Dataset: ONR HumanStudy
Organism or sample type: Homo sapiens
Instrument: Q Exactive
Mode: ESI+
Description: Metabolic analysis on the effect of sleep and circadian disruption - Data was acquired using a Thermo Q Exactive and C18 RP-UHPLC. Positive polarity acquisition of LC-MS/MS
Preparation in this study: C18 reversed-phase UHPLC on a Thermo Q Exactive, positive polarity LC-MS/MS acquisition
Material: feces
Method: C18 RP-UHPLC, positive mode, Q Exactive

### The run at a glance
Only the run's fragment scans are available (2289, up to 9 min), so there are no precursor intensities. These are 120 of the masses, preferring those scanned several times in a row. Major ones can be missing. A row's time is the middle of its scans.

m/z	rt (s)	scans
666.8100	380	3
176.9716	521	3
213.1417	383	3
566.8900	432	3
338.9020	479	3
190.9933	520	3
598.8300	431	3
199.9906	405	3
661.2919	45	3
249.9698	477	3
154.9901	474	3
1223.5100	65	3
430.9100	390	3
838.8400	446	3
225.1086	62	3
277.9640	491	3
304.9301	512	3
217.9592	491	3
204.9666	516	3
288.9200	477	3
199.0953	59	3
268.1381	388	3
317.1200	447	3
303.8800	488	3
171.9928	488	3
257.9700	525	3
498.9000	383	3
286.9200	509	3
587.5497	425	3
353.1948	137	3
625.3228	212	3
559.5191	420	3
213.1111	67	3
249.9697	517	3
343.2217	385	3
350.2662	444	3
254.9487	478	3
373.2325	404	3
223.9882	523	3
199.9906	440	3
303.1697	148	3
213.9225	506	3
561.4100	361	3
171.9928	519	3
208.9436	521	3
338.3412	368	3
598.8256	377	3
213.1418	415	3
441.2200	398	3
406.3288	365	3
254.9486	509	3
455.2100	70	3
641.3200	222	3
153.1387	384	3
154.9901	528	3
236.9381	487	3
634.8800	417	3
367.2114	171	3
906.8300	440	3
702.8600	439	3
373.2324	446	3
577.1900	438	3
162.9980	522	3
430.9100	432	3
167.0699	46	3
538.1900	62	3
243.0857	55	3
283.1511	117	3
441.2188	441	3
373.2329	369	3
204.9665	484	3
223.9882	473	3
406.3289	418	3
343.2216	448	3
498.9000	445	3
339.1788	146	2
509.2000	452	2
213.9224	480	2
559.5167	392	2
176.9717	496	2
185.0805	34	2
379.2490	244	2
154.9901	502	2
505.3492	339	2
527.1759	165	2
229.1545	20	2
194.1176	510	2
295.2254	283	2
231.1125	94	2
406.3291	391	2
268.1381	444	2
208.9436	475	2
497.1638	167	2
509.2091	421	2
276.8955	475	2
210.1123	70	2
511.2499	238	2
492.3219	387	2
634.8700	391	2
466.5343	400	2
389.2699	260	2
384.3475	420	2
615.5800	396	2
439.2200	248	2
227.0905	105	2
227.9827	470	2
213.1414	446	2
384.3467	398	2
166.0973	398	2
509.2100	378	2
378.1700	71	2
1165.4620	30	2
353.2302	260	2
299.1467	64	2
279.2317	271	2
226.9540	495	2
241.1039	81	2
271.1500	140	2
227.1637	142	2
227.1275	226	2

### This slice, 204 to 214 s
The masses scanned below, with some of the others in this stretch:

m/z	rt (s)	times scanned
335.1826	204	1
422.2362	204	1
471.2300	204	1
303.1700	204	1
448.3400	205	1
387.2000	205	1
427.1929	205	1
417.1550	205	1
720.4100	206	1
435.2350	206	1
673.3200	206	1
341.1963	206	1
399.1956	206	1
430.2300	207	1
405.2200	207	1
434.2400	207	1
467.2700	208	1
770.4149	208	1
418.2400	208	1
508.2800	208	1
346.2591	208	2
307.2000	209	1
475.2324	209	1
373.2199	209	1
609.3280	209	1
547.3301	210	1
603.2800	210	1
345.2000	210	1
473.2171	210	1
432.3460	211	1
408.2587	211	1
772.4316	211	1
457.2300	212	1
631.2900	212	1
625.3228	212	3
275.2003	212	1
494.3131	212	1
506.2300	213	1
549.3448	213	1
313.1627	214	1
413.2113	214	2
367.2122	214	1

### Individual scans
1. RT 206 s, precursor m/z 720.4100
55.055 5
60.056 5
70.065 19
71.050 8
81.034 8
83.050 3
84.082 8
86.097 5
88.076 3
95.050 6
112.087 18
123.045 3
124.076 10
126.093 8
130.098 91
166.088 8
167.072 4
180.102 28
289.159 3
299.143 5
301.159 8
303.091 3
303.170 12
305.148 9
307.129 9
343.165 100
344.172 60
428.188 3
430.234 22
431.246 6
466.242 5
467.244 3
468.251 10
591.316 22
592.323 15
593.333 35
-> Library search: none. No confident formula. Small ions: 95.050 C6H7O+, 86.097 C5H12N+, 84.082 C5H10N+, 81.034 C5H5O+, 71.050 C4H7O+, 70.065 C4H8N+, 55.055 C4H7+. Commonly read as 70.065 (proline immonium), though other structures fit.

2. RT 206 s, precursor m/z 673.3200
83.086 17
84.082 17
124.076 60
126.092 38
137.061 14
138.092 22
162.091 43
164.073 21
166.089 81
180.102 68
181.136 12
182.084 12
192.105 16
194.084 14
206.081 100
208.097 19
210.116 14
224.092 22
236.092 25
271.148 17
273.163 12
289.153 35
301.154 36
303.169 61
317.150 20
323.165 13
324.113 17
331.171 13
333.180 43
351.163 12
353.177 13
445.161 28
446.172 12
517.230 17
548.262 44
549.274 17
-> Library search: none. No confident formula. Small ions: 138.092 C8H12NO+, 84.082 C5H10N+, 83.086 C6H11+. Commonly read as 84.082 (lysine or pipecolate immonium), though other structures fit.

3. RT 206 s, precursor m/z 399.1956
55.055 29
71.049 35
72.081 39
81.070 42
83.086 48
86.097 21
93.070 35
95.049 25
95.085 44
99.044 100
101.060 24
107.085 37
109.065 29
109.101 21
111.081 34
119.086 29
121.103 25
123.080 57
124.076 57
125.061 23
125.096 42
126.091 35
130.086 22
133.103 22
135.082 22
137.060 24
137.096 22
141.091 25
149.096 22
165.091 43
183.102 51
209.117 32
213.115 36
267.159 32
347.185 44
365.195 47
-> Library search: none. No confident formula. Small ions: 149.096 C10H13O+, 141.091 C8H13O2+, 130.086 C6H12NO2+, 119.086 C9H11+, 109.101 C8H13+, 107.085 C8H11+, 95.085 C7H11+, 93.070 C7H9+, 86.097 C5H12N+, 83.086 C6H11+, 81.070 C6H9+, 72.081 C4H10N+, 55.055 C4H7+. Commonly read as 86.097 (leucine or isoleucine immonium), though other structures fit.

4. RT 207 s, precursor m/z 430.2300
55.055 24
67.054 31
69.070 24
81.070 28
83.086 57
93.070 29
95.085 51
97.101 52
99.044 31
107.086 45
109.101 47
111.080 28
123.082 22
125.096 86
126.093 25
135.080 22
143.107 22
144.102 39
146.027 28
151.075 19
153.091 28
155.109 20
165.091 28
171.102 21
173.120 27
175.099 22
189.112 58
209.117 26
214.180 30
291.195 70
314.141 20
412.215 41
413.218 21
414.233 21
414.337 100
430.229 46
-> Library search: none. No confident formula. Small ions: 109.101 C8H13+, 107.086 C8H11+, 97.101 C7H13+, 95.085 C7H11+, 93.070 C7H9+, 83.086 C6H11+, 81.070 C6H9+, 69.070 C5H9+, 67.054 C5H7+, 55.055 C4H7+.

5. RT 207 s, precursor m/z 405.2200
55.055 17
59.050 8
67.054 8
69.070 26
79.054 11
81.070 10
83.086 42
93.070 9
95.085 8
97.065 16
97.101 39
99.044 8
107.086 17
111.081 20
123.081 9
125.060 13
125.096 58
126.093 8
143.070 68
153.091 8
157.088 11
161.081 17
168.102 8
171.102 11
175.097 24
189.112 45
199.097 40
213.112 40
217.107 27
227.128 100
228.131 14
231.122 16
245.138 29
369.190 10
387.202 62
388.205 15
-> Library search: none. No confident formula. Small ions: 107.086 C8H11+, 97.101 C7H13+, 95.085 C7H11+, 93.070 C7H9+, 83.086 C6H11+, 81.070 C6H9+, 79.054 C6H7+, 69.070 C5H9+, 67.054 C5H7+, 59.050 C3H7O+, 55.055 C4H7+.

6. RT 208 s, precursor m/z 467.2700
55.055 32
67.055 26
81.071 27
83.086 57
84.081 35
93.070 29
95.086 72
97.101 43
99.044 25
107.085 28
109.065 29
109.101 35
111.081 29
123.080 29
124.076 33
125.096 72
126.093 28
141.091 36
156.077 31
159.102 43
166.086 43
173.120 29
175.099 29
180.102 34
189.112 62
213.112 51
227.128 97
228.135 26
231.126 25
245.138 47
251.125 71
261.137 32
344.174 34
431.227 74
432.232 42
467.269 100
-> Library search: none. No confident formula. Losses from the precursor: H2O + NH3 to 432.232. Small ions: 141.091 C8H13O2+, 111.081 C7H11O+, 109.101 C8H13+, 107.085 C8H11+, 97.101 C7H13+, 95.086 C7H11+, 93.070 C7H9+, 84.081 C5H10N+, 83.086 C6H11+, 81.071 C6H9+, 67.055 C5H7+, 55.055 C4H7+. Commonly read as 84.081 (lysine or pipecolate immonium), though other structures fit.

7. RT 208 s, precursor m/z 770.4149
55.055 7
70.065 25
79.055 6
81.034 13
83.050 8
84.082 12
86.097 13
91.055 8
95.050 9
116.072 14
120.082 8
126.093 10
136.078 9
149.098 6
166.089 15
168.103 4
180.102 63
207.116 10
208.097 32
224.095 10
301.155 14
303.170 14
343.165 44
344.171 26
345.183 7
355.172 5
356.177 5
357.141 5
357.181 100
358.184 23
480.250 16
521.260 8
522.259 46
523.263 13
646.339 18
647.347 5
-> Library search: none. No confident formula. Small ions: 95.050 C6H7O+, 91.055 C7H7+, 86.097 C5H12N+, 84.082 C5H10N+, 83.050 C5H7O+, 81.034 C5H5O+, 79.055 C6H7+, 70.065 C4H8N+, 55.055 C4H7+. Commonly read as 70.065 (proline immonium), though other structures fit.

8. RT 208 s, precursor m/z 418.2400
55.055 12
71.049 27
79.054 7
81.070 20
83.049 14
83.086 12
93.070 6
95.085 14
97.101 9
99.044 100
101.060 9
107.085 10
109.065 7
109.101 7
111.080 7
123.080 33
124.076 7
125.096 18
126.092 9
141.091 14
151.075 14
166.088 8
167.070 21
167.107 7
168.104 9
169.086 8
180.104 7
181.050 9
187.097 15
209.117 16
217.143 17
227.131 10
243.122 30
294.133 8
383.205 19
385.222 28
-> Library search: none. Candidate ion formulas, none certain: C18H37NNaO8+, score 0.08. Small ions: 126.092 C7H12NO+, 109.101 C8H13+, 107.085 C8H11+, 97.101 C7H13+, 95.085 C7H11+, 93.070 C7H9+, 83.086 C6H11+, 81.070 C6H9+, 79.054 C6H7+, 55.055 C4H7+.

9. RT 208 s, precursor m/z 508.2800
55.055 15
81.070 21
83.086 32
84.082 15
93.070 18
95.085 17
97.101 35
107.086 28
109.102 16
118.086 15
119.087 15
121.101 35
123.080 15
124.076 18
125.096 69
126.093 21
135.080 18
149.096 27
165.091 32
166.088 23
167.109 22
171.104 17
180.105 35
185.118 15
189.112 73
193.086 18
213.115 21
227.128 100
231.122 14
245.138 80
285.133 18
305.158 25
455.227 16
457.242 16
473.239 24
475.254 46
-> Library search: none. No confident formula. Small ions: 121.101 C9H13+, 118.086 C5H12NO2+, 107.086 C8H11+, 97.101 C7H13+, 95.085 C7H11+, 93.070 C7H9+, 84.082 C5H10N+, 83.086 C6H11+, 81.070 C6H9+, 55.055 C4H7+. Commonly read as 84.082 (lysine or pipecolate immonium), though other structures fit.

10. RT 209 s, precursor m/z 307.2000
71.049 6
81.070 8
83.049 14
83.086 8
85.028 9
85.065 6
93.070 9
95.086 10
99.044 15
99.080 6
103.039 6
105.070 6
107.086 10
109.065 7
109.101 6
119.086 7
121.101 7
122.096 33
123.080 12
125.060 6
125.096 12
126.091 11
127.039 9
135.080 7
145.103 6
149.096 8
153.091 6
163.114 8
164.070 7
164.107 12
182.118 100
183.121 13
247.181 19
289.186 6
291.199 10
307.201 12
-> Tentative composition C17H27N2O3+. A better scan would help confirm this. Estimated probability 0.66.
Peak assignments:
- 71.049 = C4H7O+
- 81.070 = C6H9+
- 83.049 = C5H7O+
- 83.086 = C6H11+
- 85.028 = C4H5O2+
- 85.065 = C5H9O+
- 93.070 = C7H9+
- 95.086 = C7H11+
- 99.044 = C5H7O2+
- 99.080 = C6H11O+
- 103.039 = C4H7O3+
- 105.070 = C8H9+
- 107.086 = C8H11+
- 109.065 = C7H9O+
- 109.101 = C8H13+
- 119.086 = C9H11+
- 121.101 = C9H13+
- 122.096 = C8H12N+
- 125.060 = C7H9O2+
- 126.091 = C7H12NO+
- 127.039 = C6H7O3+
- 135.080 = C9H11O+
- 149.096 = C10H13O+
- 153.091 = C9H13O2+
- 164.070 = C9H10NO2+
- 164.107 = C10H14NO+
- 182.118 = C10H16NO2+
- 247.181 = C15H23N2O+ (loss of C2H4O2)
- 307.201 = C17H27N2O3+ (precursor)

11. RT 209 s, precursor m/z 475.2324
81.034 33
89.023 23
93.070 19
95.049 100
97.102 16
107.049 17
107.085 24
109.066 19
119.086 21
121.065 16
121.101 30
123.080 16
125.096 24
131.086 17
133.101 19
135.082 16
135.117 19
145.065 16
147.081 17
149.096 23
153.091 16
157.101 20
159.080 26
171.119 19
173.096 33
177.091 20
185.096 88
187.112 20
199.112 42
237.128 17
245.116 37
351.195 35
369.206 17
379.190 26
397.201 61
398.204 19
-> Likely formula C26H34O8 ([M+H]+, ion C26H35O8+). Estimated probability 0.84.
Peak assignments:
- 81.034 = C5H5O+
- 89.023 = C3H5O3+
- 93.070 = C7H9+
- 95.049 = C6H7O+
- 97.102 = C7H13+
- 107.049 = C7H7O+
- 107.085 = C8H11+
- 119.086 = C9H11+
- 121.065 = C8H9O+
- 121.101 = C9H13+
- 131.086 = C10H11+
- 133.101 = C10H13+
- 135.117 = C10H15+
- 145.065 = C10H9O+
- 147.081 = C10H11O+
- 149.096 = C10H13O+
- 153.091 = C9H13O2+
- 157.101 = C12H13+
- 159.080 = C11H11O+
- 173.096 = C12H13O+
- 177.091 = C11H13O2+
- 185.096 = C13H13O+
- 187.112 = C13H15O+
- 199.112 = C14H15O+
- 237.128 = C17H17O+
- 245.116 = C15H17O3+
- 351.195 = C23H27O3+
- 369.206 = C23H29O4+
- 379.190 = C24H27O4+
- 397.201 = C24H29O5+ (loss of C2H6O3)

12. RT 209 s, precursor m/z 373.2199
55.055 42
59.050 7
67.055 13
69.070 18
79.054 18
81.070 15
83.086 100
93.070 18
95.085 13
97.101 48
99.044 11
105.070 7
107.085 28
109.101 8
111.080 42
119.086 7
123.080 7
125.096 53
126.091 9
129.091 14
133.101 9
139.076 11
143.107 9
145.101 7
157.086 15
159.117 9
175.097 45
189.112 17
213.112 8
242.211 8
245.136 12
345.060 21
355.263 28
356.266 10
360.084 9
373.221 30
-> Tentative composition C19H33O7+. A better scan would help confirm this. Estimated probability 0.84.
Peak assignments:
- 55.055 = C4H7+
- 59.050 = C3H7O+
- 67.055 = C5H7+
- 69.070 = C5H9+
- 79.054 = C6H7+
- 81.070 = C6H9+
- 83.086 = C6H11+
- 93.070 = C7H9+
- 95.085 = C7H11+
- 97.101 = C7H13+
- 99.044 = C5H7O2+
- 105.070 = C8H9+
- 107.085 = C8H11+
- 109.101 = C8H13+
- 111.080 = C7H11O+
- 119.086 = C9H11+
- 129.091 = C7H13O2+
- 133.101 = C10H13+
- 139.076 = C8H11O2+
- 143.107 = C8H15O2+
- 145.101 = C11H13+
- 157.086 = C8H13O3+
- 159.117 = C12H15+
- 175.097 = C8H15O4+
- 189.112 = C9H17O4+
- 213.112 = C11H17O4+
- 373.221 = C19H33O7+ (precursor)

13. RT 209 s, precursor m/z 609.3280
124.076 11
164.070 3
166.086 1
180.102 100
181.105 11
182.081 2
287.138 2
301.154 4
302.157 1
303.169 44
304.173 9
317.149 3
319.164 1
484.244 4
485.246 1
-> Likely formula C33H44N4O7 ([M+H]+, ion C33H45N4O7+). Estimated probability 0.87. Class: Tetrapyrroles and derivatives.
Peak assignments:
- 124.076 = C7H10NO+
- 180.102 = C10H14NO2+
- 301.154 = C17H21N2O3+
- 303.169 = C17H23N2O3+

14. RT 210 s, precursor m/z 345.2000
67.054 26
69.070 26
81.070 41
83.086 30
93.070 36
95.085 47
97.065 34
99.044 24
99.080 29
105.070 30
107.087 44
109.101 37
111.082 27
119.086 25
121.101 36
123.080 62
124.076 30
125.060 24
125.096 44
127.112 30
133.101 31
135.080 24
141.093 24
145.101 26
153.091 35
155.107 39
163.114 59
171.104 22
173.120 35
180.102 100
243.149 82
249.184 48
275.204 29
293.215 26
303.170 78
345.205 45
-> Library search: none. No confident formula. Small ions: 145.101 C11H13+, 133.101 C10H13+, 125.060 C7H9O2+, 121.101 C9H13+, 119.086 C9H11+, 109.101 C8H13+, 105.070 C8H9+, 95.085 C7H11+, 93.070 C7H9+, 83.086 C6H11+, 81.070 C6H9+, 69.070 C5H9+, 67.054 C5H7+.

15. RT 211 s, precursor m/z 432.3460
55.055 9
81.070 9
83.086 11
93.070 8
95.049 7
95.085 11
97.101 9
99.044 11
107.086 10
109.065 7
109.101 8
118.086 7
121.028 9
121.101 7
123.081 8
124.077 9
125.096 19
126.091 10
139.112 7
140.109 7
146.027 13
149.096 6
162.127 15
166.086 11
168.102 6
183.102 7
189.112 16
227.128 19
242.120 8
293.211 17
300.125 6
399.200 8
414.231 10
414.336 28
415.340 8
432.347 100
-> Tentative composition C27H46NO3+. Estimated probability 0.83.
Peak assignments:
- 55.055 = C4H7+
- 81.070 = C6H9+
- 83.086 = C6H11+
- 93.070 = C7H9+
- 95.049 = C6H7O+
- 95.085 = C7H11+
- 97.101 = C7H13+
- 99.044 = C5H7O2+
- 107.086 = C8H11+
- 109.065 = C7H9O+
- 109.101 = C8H13+
- 118.086 = C5H12NO2+
- 121.028 = C7H5O2+
- 121.101 = C9H13+
- 126.091 = C7H12NO+
- 139.112 = C9H15O+
- 149.096 = C10H13O+
- 162.127 = C11H16N+
- 166.086 = C9H12NO2+
- 168.102 = C9H14NO2+
- 183.102 = C10H15O3+
- 293.211 = C18H29O3+
- 414.336 = C27H44NO2+ (loss of H2O)
- 432.347 = C27H46NO3+ (precursor)

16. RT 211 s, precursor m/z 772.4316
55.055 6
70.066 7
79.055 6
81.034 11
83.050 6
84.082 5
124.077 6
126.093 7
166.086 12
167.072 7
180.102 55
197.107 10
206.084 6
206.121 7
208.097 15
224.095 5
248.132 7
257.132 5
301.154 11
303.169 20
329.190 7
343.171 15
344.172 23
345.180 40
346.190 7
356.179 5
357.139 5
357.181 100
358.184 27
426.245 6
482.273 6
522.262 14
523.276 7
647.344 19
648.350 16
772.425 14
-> Tentative composition C43H58N5O8+. Estimated probability 0.50.
Peak assignments:
- 55.055 = C4H7+
- 70.066 = C4H8N+
- 79.055 = C6H7+
- 81.034 = C5H5O+
- 83.050 = C5H7O+
- 84.082 = C5H10N+
- 166.086 = C9H12NO2+
- 180.102 = C10H14NO2+
- 197.107 = C13H13N2+
- 208.097 = C11H14NO3+
- 257.132 = C20H17+
- 301.154 = C17H21N2O3+
- 343.171 = C24H23O2+
- 345.180 = C19H25N2O4+
- 346.190 = C22H24N3O+
- 356.179 = C11H26N5O8+
- 357.181 = C20H25N2O4+
- 426.245 = C29H32NO2+
- 523.276 = C25H39N4O8+
- 648.350 = C38H50NO8+
- 772.425 = C43H58N5O8+ (precursor)

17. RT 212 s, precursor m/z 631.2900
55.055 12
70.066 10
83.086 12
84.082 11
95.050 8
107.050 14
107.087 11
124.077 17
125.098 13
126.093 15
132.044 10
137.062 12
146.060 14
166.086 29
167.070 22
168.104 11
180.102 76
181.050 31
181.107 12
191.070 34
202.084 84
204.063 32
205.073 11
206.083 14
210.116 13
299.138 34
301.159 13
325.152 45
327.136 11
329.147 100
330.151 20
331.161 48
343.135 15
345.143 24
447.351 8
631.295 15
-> Tentative composition C33H44KN4O6+. This ion alone may not settle the call. Estimated probability 0.66.
Peak assignments:
- 55.055 = C4H7+
- 70.066 = C4H8N+
- 83.086 = C6H11+
- 84.082 = C5H10N+
- 95.050 = C6H7O+
- 107.050 = C7H7O+
- 132.044 = C8H6NO+
- 146.060 = C9H8NO+
- 166.086 = C9H12NO2+
- 180.102 = C10H14NO2+
- 202.084 = C7H17KNO3+
- 204.063 = C6H15KNO4+
- 210.116 = C14H14N2+•
- 301.159 = C22H21O+
- 447.351 = C29H43N4+
- 631.295 = C33H44KN4O6+ (precursor)

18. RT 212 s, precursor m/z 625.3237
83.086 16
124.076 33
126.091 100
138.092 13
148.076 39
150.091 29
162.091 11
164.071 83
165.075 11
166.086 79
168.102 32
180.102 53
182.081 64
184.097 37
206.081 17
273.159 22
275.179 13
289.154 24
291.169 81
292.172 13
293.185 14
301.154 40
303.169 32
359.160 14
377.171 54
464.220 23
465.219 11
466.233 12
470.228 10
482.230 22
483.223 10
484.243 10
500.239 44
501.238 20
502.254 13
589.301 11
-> Tentative composition C33H45N4O8+. Estimated probability 0.74.
Peak assignments:
- 83.086 = C6H11+
- 124.076 = C7H10NO+
- 126.091 = C7H12NO+
- 138.092 = C8H12NO+
- 148.076 = C9H10NO+
- 150.091 = C9H12NO+
- 162.091 = C10H12NO+
- 164.071 = C9H10NO2+
- 166.086 = C9H12NO2+
- 168.102 = C9H14NO2+
- 180.102 = C10H14NO2+
- 182.081 = C9H12NO3+
- 184.097 = C9H14NO3+
- 206.081 = C11H12NO3+
- 273.159 = C16H21N2O2+
- 275.179 = C21H23+
- 289.154 = C16H21N2O3+
- 291.169 = C16H23N2O3+
- 293.185 = C16H25N2O3+
- 301.154 = C17H21N2O3+
- 303.169 = C17H23N2O3+
- 359.160 = C19H23N2O5+
- 377.171 = C19H25N2O6+
- 465.219 = C30H29N2O3+
- 466.233 = C26H32N3O5+
- 470.228 = C25H32N3O6+
- 483.223 = C25H31N4O6+
- 484.243 = C26H34N3O6+
- 500.239 = C26H34N3O7+
- 501.238 = C30H33N2O5+
- 502.254 = C26H36N3O7+
- 589.301 = C33H41N4O6+ (loss of 2 H2O)

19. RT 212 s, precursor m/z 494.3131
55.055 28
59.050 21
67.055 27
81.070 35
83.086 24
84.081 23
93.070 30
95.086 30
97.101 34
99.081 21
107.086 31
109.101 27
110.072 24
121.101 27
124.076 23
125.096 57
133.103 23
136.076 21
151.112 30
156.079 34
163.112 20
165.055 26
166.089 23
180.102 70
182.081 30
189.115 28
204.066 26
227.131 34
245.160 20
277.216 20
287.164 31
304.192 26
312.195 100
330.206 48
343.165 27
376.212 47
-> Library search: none. Candidate ion formulas, none certain: C27H44NO7+, score 0.09. Small ions: 151.112 C10H15O+, 121.101 C9H13+, 109.101 C8H13+, 107.086 C8H11+, 97.101 C7H13+, 95.086 C7H11+, 93.070 C7H9+, 84.081 C5H10N+, 83.086 C6H11+, 81.070 C6H9+, 67.055 C5H7+, 59.050 C3H7O+, 55.055 C4H7+. Commonly read as 84.081 (lysine or pipecolate immonium), though other structures fit.

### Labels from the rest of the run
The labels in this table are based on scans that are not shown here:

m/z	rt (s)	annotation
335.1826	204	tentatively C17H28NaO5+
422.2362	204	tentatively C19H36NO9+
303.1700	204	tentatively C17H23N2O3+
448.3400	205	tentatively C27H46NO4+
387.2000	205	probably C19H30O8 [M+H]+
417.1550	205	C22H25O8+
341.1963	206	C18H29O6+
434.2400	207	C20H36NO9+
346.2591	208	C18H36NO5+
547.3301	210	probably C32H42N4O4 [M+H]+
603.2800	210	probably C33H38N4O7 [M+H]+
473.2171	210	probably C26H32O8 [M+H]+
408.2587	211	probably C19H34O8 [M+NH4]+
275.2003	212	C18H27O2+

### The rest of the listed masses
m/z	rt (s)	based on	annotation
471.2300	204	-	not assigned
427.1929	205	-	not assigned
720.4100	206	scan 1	not assigned
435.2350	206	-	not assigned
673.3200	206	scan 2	not assigned
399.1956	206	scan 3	not assigned
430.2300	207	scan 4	not assigned
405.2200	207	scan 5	not assigned
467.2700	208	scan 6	not assigned
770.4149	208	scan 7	not assigned
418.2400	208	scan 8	not assigned
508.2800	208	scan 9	not assigned
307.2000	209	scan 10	tentatively C17H27N2O3+
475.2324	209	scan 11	probably C26H34O8 [M+H]+
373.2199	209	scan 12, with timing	probably [M+H-H2O]+ of the molecule that gives 408.2587 (C19H34O8)
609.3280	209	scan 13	probably C33H44N4O7 [M+H]+
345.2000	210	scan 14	not assigned
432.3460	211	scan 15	tentatively C27H46NO3+
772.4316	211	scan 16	tentatively C43H58N5O8+
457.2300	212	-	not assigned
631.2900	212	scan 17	tentatively C33H44KN4O6+
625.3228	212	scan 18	tentatively C33H45N4O8+
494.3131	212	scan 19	not assigned
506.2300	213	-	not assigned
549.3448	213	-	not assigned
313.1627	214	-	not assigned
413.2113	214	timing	probably [M+Na]+ of the molecule that gives 408.2587 (C19H34O8)
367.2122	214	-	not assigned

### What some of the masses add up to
- At 211 s, 3 masses probably come from one molecule, C19H34O8: 408.2587 [M+NH4]+, 413.2113 [M+Na]+ and 373.2199 [M+H-H2O]+.